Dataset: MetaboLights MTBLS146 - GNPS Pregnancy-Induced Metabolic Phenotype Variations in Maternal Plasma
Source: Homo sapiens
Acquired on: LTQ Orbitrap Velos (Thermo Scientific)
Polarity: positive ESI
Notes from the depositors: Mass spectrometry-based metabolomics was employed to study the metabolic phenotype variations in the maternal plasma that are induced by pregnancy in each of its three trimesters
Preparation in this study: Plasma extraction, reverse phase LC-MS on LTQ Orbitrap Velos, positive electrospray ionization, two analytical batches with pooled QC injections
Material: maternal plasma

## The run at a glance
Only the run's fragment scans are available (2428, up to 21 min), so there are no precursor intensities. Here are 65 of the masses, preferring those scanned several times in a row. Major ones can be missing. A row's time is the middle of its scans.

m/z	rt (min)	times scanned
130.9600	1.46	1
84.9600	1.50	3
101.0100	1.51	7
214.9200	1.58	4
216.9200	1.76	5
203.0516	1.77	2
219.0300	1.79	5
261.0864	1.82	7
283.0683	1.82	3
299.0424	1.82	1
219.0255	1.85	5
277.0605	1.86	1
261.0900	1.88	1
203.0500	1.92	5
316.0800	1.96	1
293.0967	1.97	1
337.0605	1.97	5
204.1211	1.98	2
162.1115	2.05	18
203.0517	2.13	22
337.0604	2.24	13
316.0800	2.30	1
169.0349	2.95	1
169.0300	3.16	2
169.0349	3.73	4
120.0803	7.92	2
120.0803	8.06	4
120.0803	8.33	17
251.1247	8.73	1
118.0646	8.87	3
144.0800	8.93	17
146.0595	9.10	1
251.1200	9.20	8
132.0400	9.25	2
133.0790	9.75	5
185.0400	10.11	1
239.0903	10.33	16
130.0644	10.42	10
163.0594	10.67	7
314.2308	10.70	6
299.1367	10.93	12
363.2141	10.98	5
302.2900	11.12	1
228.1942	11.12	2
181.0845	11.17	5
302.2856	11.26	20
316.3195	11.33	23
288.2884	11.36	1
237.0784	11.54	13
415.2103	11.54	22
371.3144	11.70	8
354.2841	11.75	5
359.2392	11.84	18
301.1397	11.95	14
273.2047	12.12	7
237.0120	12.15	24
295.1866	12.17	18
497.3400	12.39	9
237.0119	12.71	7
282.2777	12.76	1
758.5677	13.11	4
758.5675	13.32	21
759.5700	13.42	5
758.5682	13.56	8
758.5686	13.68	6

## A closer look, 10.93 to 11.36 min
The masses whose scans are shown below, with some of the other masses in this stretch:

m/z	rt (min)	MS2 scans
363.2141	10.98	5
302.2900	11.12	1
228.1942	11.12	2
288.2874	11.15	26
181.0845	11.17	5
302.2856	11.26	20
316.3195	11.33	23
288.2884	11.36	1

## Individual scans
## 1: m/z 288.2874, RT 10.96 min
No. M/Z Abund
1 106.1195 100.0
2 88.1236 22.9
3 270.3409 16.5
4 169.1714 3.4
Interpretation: Tentative composition C17H38NO2+. This scan alone may not settle the call. Some main peaks are unassigned, so the spectrum may be mixed.

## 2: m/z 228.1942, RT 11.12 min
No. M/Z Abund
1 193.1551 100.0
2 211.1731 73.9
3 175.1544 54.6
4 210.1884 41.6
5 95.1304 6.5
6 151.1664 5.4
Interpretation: Ion formula C13H26NO2+; adduct and structure open. This scan alone may not settle the call. Some main peaks are unassigned, so the spectrum may be mixed.

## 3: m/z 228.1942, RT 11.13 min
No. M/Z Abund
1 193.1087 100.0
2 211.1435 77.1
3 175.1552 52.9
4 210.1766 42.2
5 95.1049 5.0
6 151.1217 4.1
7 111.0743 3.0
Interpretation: Ion formula C13H26NO2+; adduct and structure open. This scan alone may not settle the call. Some main peaks are unassigned, so the spectrum may be mixed.

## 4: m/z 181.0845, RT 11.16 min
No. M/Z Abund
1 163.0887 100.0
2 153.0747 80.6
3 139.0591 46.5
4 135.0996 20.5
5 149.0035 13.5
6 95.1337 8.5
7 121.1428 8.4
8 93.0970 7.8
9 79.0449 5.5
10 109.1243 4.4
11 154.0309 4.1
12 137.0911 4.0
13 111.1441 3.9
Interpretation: Tentative composition C10H13O3+. This scan alone may not settle the call. Some main peaks are unassigned, so the spectrum may be mixed.

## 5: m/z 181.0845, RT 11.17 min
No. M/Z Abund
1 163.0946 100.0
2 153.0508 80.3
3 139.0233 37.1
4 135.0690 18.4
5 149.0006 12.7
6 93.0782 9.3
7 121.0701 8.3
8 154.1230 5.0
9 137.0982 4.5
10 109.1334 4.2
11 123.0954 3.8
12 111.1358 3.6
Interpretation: Tentative composition C10H13O3+. This scan alone may not settle the call. Some main peaks are unassigned, so the spectrum may be mixed.

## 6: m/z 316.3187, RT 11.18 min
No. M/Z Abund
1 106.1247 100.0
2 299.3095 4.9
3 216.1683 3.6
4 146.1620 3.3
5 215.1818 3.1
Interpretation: Tentative composition C19H42NO2+. This scan alone may not settle the call. Some main peaks are unassigned, so the spectrum may be mixed.

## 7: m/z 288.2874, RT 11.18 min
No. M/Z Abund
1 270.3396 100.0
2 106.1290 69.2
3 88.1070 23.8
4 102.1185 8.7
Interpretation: Tentative composition C17H38NO2+. This scan alone may not settle the call. Some main peaks are unassigned, so the spectrum may be mixed.

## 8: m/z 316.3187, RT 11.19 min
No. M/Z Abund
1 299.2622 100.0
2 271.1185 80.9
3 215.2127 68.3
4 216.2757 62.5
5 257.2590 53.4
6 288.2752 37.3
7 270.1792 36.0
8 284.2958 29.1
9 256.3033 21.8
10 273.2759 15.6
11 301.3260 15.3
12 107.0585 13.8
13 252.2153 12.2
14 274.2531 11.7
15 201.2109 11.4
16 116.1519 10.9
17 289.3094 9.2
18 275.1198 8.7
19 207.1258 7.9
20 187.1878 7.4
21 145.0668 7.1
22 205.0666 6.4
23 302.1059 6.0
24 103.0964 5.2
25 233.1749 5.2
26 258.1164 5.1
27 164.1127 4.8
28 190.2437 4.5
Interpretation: Tentative composition C19H42NO2+. This scan alone may not settle the call. Some main peaks are unassigned, so the spectrum may be mixed.

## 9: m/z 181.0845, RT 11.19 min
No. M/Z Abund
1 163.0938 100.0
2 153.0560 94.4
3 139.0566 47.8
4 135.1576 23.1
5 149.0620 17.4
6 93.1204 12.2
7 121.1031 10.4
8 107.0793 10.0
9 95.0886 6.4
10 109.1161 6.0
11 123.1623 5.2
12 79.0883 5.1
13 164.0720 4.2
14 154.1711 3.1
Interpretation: Tentative composition C10H13O3+. This scan alone may not settle the call. Some main peaks are unassigned, so the spectrum may be mixed.

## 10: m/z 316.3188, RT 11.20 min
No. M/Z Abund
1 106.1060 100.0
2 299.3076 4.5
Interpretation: Tentative composition C19H42NO2+. This scan alone may not settle the call. Some main peaks are unassigned, so the spectrum may be mixed.

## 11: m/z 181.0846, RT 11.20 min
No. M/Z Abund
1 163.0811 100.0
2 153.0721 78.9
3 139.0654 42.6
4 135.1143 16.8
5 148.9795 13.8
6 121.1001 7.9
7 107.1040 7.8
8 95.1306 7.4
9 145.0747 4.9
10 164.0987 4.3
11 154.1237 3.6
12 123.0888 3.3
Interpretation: Tentative composition C10H13O3+. This scan alone may not settle the call. Some main peaks are unassigned, so the spectrum may be mixed.

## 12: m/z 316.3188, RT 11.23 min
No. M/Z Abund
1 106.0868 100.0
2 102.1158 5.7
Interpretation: Tentative composition C19H42NO2+. Confidence 0.56.

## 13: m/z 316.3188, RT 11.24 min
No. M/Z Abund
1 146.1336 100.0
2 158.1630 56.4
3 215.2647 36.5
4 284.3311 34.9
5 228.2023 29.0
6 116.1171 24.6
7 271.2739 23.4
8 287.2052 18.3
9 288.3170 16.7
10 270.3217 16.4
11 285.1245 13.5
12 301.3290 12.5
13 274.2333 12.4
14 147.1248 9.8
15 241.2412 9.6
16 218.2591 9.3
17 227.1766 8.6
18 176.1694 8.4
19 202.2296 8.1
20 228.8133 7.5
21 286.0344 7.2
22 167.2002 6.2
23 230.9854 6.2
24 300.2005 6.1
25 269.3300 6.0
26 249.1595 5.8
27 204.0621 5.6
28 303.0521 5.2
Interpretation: Tentative composition C19H42NO2+. This scan alone may not settle the call. Some main peaks are unassigned, so the spectrum may be mixed.

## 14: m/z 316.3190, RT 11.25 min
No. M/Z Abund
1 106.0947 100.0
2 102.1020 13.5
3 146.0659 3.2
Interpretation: Tentative composition C19H42NO2+. This scan alone may not settle the call. Some main peaks are unassigned, so the spectrum may be mixed.

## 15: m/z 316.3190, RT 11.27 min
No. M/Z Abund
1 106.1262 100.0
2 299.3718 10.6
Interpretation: Tentative composition C19H42NO2+. This scan alone may not settle the call. Some main peaks are unassigned, so the spectrum may be mixed.

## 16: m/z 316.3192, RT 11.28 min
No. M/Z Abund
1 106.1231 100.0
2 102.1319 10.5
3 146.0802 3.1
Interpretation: Tentative composition C19H42NO2+. This scan alone may not settle the call. Some main peaks are unassigned, so the spectrum may be mixed.

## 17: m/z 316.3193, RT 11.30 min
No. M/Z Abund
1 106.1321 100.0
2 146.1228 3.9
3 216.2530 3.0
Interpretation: Tentative composition C19H42NO2+. This scan alone may not settle the call. Some main peaks are unassigned, so the spectrum may be mixed.

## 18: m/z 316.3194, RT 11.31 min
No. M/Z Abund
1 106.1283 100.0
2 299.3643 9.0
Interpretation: Tentative composition C19H42NO2+. This scan alone may not settle the call. Some main peaks are unassigned, so the spectrum may be mixed.

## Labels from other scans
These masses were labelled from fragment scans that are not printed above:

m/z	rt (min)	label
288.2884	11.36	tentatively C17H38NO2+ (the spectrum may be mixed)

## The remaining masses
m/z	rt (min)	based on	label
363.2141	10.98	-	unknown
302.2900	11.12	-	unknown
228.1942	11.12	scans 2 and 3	probably C13H26NO2+ (the spectrum may be mixed)
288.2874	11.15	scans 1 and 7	tentatively C17H38NO2+ (the spectrum may be mixed)
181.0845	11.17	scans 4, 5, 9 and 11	tentatively C10H13O3+ (the spectrum may be mixed)
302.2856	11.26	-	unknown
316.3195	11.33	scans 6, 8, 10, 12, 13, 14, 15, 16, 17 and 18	tentatively C19H42NO2+ (the spectrum may be mixed)